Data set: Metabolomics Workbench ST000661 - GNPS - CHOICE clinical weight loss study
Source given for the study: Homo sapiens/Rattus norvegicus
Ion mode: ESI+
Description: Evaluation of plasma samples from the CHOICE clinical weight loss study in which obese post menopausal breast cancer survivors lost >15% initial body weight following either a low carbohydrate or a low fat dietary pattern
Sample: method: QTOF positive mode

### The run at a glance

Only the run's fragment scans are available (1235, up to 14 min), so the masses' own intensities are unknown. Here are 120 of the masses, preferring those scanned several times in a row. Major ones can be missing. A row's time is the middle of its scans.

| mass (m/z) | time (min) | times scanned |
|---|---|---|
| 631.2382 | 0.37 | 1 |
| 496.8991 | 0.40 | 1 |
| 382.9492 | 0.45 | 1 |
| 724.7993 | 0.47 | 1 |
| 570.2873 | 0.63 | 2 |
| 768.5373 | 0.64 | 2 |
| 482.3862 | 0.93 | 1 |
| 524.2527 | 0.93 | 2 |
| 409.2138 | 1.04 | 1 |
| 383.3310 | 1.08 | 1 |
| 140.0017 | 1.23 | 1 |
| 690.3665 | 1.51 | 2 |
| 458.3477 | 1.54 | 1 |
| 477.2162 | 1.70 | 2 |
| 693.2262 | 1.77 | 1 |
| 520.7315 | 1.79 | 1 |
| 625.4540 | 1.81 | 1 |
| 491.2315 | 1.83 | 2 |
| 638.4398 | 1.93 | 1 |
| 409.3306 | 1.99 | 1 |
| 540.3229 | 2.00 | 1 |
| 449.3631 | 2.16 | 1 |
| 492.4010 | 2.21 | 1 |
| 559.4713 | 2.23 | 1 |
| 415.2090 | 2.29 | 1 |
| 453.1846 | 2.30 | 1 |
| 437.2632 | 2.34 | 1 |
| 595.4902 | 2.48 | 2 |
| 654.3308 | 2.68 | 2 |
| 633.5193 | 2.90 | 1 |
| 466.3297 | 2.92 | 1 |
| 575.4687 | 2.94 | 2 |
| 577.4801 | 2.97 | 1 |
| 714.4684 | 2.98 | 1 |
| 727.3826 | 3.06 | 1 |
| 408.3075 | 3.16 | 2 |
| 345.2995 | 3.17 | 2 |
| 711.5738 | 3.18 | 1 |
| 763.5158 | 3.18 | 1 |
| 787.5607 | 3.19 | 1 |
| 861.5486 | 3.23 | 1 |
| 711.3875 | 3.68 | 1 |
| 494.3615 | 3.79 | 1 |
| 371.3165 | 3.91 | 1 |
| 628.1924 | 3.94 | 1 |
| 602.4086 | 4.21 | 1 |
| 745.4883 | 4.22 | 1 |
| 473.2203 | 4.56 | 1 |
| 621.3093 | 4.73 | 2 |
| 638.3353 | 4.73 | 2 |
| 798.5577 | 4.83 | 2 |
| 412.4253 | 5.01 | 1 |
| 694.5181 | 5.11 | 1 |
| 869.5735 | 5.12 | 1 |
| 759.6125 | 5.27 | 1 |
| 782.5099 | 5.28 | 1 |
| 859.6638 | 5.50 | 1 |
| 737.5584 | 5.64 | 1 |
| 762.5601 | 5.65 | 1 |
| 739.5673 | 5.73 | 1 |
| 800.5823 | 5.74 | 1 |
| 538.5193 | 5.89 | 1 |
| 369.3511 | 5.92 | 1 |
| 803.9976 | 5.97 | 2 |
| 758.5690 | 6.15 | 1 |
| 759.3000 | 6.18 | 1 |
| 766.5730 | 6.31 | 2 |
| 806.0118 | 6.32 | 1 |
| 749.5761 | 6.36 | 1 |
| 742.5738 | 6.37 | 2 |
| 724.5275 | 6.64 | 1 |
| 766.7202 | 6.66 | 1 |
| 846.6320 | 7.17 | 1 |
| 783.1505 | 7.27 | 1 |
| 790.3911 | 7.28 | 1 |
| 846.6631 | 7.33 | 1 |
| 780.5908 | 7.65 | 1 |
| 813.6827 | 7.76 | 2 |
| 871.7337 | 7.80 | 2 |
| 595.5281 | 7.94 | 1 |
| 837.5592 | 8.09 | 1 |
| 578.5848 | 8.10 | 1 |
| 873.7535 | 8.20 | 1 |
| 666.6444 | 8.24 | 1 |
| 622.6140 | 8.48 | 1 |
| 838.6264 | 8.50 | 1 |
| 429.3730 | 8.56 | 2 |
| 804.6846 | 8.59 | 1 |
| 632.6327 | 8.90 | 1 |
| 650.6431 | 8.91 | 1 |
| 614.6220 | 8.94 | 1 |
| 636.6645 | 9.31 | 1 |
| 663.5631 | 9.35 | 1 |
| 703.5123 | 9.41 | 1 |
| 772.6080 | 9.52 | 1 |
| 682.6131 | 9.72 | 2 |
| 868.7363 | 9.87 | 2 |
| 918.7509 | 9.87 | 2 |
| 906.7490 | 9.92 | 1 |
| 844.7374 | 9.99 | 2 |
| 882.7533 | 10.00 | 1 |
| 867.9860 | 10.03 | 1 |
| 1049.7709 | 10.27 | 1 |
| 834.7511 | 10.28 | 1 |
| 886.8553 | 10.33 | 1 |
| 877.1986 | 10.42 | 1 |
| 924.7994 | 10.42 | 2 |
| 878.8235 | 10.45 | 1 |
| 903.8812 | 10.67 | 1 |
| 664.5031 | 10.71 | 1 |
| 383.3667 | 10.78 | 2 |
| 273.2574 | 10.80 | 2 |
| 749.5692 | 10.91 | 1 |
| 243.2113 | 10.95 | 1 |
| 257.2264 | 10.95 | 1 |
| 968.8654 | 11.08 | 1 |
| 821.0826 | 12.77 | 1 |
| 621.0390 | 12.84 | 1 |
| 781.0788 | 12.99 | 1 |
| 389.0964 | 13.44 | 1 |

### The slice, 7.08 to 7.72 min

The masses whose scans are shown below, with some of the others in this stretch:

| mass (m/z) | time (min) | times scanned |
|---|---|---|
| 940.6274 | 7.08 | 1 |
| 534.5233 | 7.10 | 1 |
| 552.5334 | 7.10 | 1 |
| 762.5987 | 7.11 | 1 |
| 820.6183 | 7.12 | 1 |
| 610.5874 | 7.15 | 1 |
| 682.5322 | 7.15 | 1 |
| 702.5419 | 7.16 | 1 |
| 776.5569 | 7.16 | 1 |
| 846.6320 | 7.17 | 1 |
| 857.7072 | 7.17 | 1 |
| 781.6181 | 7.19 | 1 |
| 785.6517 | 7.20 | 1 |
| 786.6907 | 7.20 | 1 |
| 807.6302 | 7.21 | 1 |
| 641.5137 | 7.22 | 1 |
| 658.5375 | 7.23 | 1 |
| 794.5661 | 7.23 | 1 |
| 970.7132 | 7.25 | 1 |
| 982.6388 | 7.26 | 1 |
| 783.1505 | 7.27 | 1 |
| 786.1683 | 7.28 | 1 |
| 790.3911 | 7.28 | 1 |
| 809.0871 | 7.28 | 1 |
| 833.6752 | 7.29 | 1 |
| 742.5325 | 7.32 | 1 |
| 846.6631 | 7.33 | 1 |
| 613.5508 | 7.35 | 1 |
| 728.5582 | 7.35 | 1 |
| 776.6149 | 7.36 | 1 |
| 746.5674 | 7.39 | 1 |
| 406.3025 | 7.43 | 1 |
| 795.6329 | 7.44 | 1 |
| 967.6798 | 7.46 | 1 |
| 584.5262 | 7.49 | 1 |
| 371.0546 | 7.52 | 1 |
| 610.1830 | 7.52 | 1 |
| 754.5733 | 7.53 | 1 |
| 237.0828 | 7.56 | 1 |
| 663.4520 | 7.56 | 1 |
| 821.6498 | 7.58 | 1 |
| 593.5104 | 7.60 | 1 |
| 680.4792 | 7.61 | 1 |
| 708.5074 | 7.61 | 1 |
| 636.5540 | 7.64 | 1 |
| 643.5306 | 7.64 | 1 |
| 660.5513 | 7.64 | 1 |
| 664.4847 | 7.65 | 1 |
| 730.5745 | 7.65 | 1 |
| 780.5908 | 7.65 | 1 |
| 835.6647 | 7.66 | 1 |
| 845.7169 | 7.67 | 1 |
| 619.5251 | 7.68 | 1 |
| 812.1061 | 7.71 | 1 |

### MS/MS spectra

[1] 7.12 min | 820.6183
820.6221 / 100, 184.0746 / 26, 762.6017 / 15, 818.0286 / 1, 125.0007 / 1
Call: Likely the lipid PC O-40:6 (C48H86NO7P, [M+H]+).
Peak assignments:
m/z 184.0746 C5H15NO4P+
m/z 820.6221 C48H87NO7P+ precursor

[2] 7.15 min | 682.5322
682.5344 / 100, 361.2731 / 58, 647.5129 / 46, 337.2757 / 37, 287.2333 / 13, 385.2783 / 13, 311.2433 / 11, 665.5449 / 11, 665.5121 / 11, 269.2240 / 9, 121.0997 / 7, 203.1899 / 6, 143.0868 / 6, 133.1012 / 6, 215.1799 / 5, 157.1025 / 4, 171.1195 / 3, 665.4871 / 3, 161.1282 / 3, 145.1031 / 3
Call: Small ions: 157.1025 C12H13+, 143.0868 C11H11+, 133.1012 C10H13+.

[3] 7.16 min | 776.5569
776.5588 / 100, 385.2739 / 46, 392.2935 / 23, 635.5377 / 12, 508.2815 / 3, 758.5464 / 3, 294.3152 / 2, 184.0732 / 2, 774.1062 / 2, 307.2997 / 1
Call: Tentatively the lipid PE O-40:7 (C45H78NO7P, [M+H]+).
Peak assignments:
m/z 184.0732 C5H15NO4P+
m/z 294.3152 C20H40N+
m/z 508.2815 C27H43NO6P+
m/z 758.5464 C45H77NO6P+ (loss of H2O)
m/z 776.5588 C45H79NO7P+ precursor

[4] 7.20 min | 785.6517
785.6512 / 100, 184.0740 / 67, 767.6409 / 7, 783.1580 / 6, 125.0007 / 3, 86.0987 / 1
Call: Lipid: SM 40:2;O2 (C45H89N2O6P, [M+H]+).
Peak assignments:
m/z 125.0007 C2H6O4P+
m/z 184.0740 C5H15NO4P+
m/z 767.6409 C45H88N2O5P+ (loss of H2O)
m/z 785.6512 C45H90N2O6P+ precursor

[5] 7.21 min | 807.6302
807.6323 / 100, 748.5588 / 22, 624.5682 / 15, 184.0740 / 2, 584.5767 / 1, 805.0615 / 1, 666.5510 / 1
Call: Elutes with scan 4, and the two masses fit one molecule, C45H89N2O6P, as [M+H]+ there and [M+Na]+ here. So this ion is probably C45H89N2NaO6P+.

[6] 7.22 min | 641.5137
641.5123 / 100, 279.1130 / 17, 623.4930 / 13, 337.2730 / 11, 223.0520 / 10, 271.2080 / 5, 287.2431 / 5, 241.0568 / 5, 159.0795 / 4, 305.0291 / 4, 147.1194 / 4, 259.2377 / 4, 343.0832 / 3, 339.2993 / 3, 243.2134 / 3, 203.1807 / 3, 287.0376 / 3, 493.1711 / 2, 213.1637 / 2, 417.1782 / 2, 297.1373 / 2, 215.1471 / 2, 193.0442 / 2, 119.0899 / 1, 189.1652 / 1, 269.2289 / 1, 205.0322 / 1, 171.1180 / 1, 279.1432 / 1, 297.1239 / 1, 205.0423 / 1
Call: Best ion formula, uncertain: C41H69O5+. A better scan would help confirm this.

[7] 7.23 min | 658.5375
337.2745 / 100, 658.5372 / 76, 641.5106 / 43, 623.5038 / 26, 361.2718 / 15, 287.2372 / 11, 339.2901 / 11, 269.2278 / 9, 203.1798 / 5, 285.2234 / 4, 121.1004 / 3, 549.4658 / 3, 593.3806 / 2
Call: [M+NH4]+ of DG 18:2_20:4, C41H68O5 (rule-based lipid annotation). Chain lengths come from the fragments; sn-positions and double-bond positions are open.
Peak assignments:
m/z 203.1798 C15H23+
m/z 269.2278 C20H29+
m/z 285.2234 C20H29O+
m/z 287.2372 C20H31O+
m/z 337.2745 C21H37O3+
m/z 339.2901 C21H39O3+
m/z 623.5038 C41H67O4+ (loss of H2O + NH3)
m/z 658.5372 C41H72NO5+ precursor

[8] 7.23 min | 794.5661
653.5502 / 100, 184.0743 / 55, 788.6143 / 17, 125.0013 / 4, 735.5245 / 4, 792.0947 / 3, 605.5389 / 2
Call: Composition C45H81NO8P+; not identified further.

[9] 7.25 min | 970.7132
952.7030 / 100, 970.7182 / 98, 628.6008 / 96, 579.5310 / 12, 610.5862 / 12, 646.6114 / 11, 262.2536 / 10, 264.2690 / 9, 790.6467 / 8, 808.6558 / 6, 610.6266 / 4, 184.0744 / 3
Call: Composition C54H100NO13+; not identified further.

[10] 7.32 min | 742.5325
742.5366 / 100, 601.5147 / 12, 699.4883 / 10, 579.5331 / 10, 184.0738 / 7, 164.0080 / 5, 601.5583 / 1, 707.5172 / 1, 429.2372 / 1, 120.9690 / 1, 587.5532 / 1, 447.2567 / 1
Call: Best ion formula, uncertain: C39H78NNaO8P+. Class: Glycerophospholipids.
Peak assignments:
m/z 120.9690 C2H2O4P+
m/z 164.0080 C2H8NNaO4P+
m/z 429.2372 C20H39NaO6P+
m/z 587.5532 C36H76O3P+
m/z 601.5147 C37H70NaO4+
m/z 742.5366 C39H78NNaO8P+ precursor

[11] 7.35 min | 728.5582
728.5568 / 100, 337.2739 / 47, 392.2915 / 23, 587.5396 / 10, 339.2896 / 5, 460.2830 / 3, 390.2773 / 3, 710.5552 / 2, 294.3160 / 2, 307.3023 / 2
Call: Tentatively the lipid PE O-36:3 (C41H78NO7P, [M+H]+).
Peak assignments:
m/z 294.3160 C20H40N+
m/z 337.2739 C21H37O3+
m/z 339.2896 C21H39O3+
m/z 390.2773 C20H41NO4P+
m/z 392.2915 C20H43NO4P+
m/z 460.2830 C23H43NO6P+
m/z 587.5396 C39H71O3+
m/z 728.5568 C41H79NO7P+ precursor

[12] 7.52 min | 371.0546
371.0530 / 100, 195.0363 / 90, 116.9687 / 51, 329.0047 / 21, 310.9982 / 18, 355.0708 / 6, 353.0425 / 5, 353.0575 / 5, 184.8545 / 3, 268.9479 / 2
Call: Likely metal adduct ion.

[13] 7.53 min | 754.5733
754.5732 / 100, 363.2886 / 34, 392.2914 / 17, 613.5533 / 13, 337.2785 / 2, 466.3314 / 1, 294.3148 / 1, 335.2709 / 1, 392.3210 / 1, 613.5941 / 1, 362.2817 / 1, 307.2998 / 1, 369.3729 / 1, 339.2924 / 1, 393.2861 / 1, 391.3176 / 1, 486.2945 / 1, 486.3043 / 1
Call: Tentatively the lipid PE O-38:4 (C43H80NO7P, [M+H]+).
Peak assignments:
m/z 363.2886 C23H39O3+
m/z 392.2914 C20H43NO4P+
m/z 466.3314 C23H49NO6P+
m/z 613.5533 C41H73O3+
m/z 754.5732 C43H81NO7P+ precursor

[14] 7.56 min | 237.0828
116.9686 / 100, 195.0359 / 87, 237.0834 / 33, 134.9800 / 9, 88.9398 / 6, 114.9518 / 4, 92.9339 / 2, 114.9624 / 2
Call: Likely inorganic or metal-containing ion.

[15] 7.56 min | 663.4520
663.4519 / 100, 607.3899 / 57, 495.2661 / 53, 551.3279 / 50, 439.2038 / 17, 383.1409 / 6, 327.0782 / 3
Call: [M+H]+, C42H63O4P, CC(C)(C)c1ccc(OP(=O)(Oc2ccc(C(C)(C)C)cc2C(C)(C)C)Oc2ccc(C(C)(C)C)cc2C(C)(C)C)c(C(C)(C)C)c1, Tris(2,4-di-tert-butylphenyl)phosphate [level 2] No standard was run, so an isomer is possible. (Organic acids and derivatives / Organic phosphoric acids and derivatives).
Peak assignments:
m/z 383.1409 C22H24O4P+
m/z 439.2038 C26H32O4P+
m/z 495.2661 C30H40O4P+
m/z 551.3279 C34H48O4P+
m/z 607.3899 C38H56O4P+ (loss of C4H8)
m/z 663.4519 C42H64O4P+ precursor

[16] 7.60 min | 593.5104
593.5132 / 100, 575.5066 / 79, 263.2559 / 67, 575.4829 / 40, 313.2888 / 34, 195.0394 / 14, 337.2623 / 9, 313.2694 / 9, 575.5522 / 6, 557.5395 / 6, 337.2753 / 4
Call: C37H69O5+; most likely C37H68O5 as [M+H]+. No structure assigned.

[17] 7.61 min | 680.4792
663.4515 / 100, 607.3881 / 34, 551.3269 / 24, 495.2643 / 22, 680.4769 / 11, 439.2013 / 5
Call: Appears at about the same time as scan 15, and the two masses fit one molecule, C42H63O4P, as [M+H]+ there and [M+NH4]+ here. [M+NH4]+ of C42H63O4P, probably Tris(2,4-di-tert-butylphenyl)phosphate, CC(C)(C)c1ccc(OP(=O)(Oc2ccc(C(C)(C)C)cc2C(C)(C)C)Oc2ccc(C(C)(C)C)cc2C(C)(C)C)c(C(C)(C)C)c1.
Peak assignments:
m/z 495.2643 C30H40O4P+
m/z 551.3269 C34H48O4P+
m/z 663.4515 C42H64O4P+ (loss of NH3)
m/z 680.4769 C42H67NO4P+ precursor
Structure candidates for C42H63O4P [M+NH4]+, most likely first:
Tris(2,4-di-tert-butylphenyl)phosphate, CC(C)(C)c1ccc(OP(=O)(Oc2ccc(C(C)(C)C)cc2C(C)(C)C)Oc2ccc(C(C)(C)C)cc2C(C)(C)C)c(C(C)(C)C)c1: 0.73
tris(3,5-ditert-butylphenyl) phosphate, CC(C)(C)c1cc(OP(=O)(Oc2cc(C(C)(C)C)cc(C(C)(C)C)c2)Oc2cc(C(C)(C)C)cc(C(C)(C)C)c2)cc(C(C)(C)C)c1: 0.04
none of these: 0.23

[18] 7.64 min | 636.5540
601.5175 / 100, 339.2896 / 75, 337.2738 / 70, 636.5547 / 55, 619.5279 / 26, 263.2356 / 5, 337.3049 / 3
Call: Fragments are those of a diacylglycerol. Mass fits DG 18:1_18:2, C39H70O5, as [M+NH4]+. Chain lengths come from the fragments; sn-positions and double-bond positions are open.
Peak assignments:
m/z 337.2738 C21H37O3+
m/z 339.2896 C21H39O3+
m/z 601.5175 C39H69O4+ (loss of H2O + NH3)
m/z 619.5279 C39H71O5+ (loss of NH3)
m/z 636.5547 C39H74NO5+ precursor

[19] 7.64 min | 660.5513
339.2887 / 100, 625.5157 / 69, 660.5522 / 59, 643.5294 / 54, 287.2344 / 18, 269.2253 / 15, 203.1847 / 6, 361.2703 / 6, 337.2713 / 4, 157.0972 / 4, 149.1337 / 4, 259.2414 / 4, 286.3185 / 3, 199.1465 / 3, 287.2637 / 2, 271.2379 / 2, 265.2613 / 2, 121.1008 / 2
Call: Precursor loses NH3 to 643.5294, H2O + NH3 to 625.5157.

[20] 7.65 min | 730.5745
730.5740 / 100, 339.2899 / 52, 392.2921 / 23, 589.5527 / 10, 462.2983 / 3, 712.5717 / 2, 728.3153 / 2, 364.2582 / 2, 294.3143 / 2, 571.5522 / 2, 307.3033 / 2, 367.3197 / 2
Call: Tentatively the lipid PE O-36:2 (C41H80NO7P, [M+H]+).
Peak assignments:
m/z 339.2899 C21H39O3+
m/z 392.2921 C20H43NO4P+
m/z 462.2983 C23H45NO6P+
m/z 730.5740 C41H81NO7P+ precursor

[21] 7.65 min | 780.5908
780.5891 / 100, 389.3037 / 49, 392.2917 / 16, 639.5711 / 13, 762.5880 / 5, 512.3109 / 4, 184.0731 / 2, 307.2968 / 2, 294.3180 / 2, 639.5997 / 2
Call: Tentatively the lipid PE O-40:5 (C45H82NO7P, [M+H]+).
Peak assignments:
m/z 389.3037 C25H41O3+
m/z 392.2917 C20H43NO4P+
m/z 639.5711 C43H75O3+
m/z 780.5891 C45H83NO7P+ precursor

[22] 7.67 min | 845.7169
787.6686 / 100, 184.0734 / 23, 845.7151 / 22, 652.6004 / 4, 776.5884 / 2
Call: Best ion formula, uncertain: C48H97N2O9+. Another ion of the same compound would help confirm this.
Peak assignments:
m/z 787.6686 C46H91O9+ (loss of C2H6N2)
m/z 845.7151 C48H97N2O9+ precursor

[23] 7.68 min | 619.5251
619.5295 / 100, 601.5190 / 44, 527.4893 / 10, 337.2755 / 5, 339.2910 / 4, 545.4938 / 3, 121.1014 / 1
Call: Comes out with scan 18, and the two masses fit one molecule, C39H70O5, as [M+NH4]+ there and [M+H]+ here. The ion is then C39H71O5+.
Peak assignments:
m/z 337.2755 C21H37O3+
m/z 339.2910 C21H39O3+
m/z 545.4938 C36H65O3+ (loss of C3H6O2)
m/z 601.5190 C39H69O4+ (loss of H2O)
m/z 619.5295 C39H71O5+ precursor

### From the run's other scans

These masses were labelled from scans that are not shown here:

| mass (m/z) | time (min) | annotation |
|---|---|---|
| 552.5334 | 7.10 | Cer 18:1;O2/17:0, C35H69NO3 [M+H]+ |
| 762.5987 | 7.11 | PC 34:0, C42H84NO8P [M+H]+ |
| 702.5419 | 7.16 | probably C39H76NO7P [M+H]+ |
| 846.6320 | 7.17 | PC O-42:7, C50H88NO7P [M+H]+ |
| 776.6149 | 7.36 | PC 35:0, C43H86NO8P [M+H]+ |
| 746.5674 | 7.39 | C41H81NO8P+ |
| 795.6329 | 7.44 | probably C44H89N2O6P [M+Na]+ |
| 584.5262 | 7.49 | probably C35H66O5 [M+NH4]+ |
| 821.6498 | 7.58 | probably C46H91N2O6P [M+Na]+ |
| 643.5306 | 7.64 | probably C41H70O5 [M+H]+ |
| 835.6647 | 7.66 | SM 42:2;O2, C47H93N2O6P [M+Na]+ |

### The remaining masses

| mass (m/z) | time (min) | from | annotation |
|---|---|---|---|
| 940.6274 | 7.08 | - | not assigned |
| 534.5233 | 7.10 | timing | probably [M+H-H2O]+ of the molecule that gives 552.5334 (Cer 18:1;O2/17:0) |
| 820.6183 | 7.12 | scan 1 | likely PC O-40:6, C48H86NO7P [M+H]+ |
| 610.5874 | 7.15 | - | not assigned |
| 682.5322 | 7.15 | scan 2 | not assigned |
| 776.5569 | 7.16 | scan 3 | tentatively PE O-40:7, C45H78NO7P [M+H]+ |
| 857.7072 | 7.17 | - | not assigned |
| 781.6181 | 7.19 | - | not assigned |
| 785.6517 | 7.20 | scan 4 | SM 40:2;O2, C45H89N2O6P [M+H]+ |
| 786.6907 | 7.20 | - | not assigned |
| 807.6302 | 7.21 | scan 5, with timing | probably [M+Na]+ of the molecule that gives 785.6517 (SM 40:2;O2) |
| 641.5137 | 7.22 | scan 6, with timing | probably [M+H]+ of the molecule that gives 658.5375 (DG 18:2_20:4) |
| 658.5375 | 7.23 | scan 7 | DG 18:2_20:4, C41H68O5 [M+NH4]+ |
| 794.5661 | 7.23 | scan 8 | probably C45H81NO8P+ |
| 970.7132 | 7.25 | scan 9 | probably C54H100NO13+ |
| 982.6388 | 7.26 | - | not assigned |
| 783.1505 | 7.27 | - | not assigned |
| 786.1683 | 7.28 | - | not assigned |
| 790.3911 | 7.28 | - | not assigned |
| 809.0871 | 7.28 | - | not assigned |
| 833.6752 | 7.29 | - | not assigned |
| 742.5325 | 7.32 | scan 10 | tentatively C39H78NNaO8P+ |
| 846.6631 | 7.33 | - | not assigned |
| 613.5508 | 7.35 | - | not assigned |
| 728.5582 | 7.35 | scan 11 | tentatively PE O-36:3, C41H78NO7P [M+H]+ |
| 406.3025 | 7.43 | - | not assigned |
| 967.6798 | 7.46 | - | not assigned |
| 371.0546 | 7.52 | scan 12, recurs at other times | probably a metal adduct ion (perhaps background, or a peak's tail) |
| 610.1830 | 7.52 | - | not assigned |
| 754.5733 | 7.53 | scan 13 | tentatively PE O-38:4, C43H80NO7P [M+H]+ |
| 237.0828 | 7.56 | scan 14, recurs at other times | probably an inorganic or metal-containing ion (perhaps background, or a peak's tail) |
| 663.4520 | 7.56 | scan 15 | putatively Tris(2,4-di-tert-butylphenyl)phosphate, C42H63O4P [M+H]+, usually a lab contaminant |
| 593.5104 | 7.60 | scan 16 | probably C37H68O5 [M+H]+ |
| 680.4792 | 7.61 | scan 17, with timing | probably [M+NH4]+ of the molecule that gives 663.4520 (putatively Tris(2,4-di-tert-butylphenyl)phosphate), usually a lab contaminant |
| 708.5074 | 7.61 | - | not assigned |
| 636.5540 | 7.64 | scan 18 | DG 18:1_18:2, C39H70O5 [M+NH4]+ |
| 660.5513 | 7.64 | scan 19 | not assigned |
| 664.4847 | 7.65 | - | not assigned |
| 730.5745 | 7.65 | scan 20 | tentatively PE O-36:2, C41H80NO7P [M+H]+ |
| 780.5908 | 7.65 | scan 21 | tentatively PE O-40:5, C45H82NO7P [M+H]+ |
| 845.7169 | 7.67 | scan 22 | tentatively C48H97N2O9+ |
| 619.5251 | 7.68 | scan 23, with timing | probably [M+H]+ of the molecule that gives 636.5540 (DG 18:1_18:2) |
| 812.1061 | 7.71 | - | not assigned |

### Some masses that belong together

- At 7.10 min, 2 masses probably come from one molecule, Cer 18:1;O2/17:0 (C35H69NO3): 552.5334 [M+H]+ and 534.5233 [M+H-H2O]+.
- At 7.20 min, 2 masses probably come from one molecule, SM 40:2;O2 (C45H89N2O6P): 785.6517 [M+H]+ and 807.6302 [M+Na]+.
- At 7.23 min, 2 masses probably come from one molecule, DG 18:2_20:4 (C41H68O5): 658.5375 [M+NH4]+ and 641.5137 [M+H]+.
- At 7.56 min, 2 masses probably come from one molecule, putatively Tris(2,4-di-tert-butylphenyl)phosphate (C42H63O4P), usually a lab contaminant: 663.4520 [M+H]+ and 680.4792 [M+NH4]+.
- At 7.64 min, 2 masses probably come from one molecule, DG 18:1_18:2 (C39H70O5): 636.5540 [M+NH4]+ and 619.5251 [M+H]+.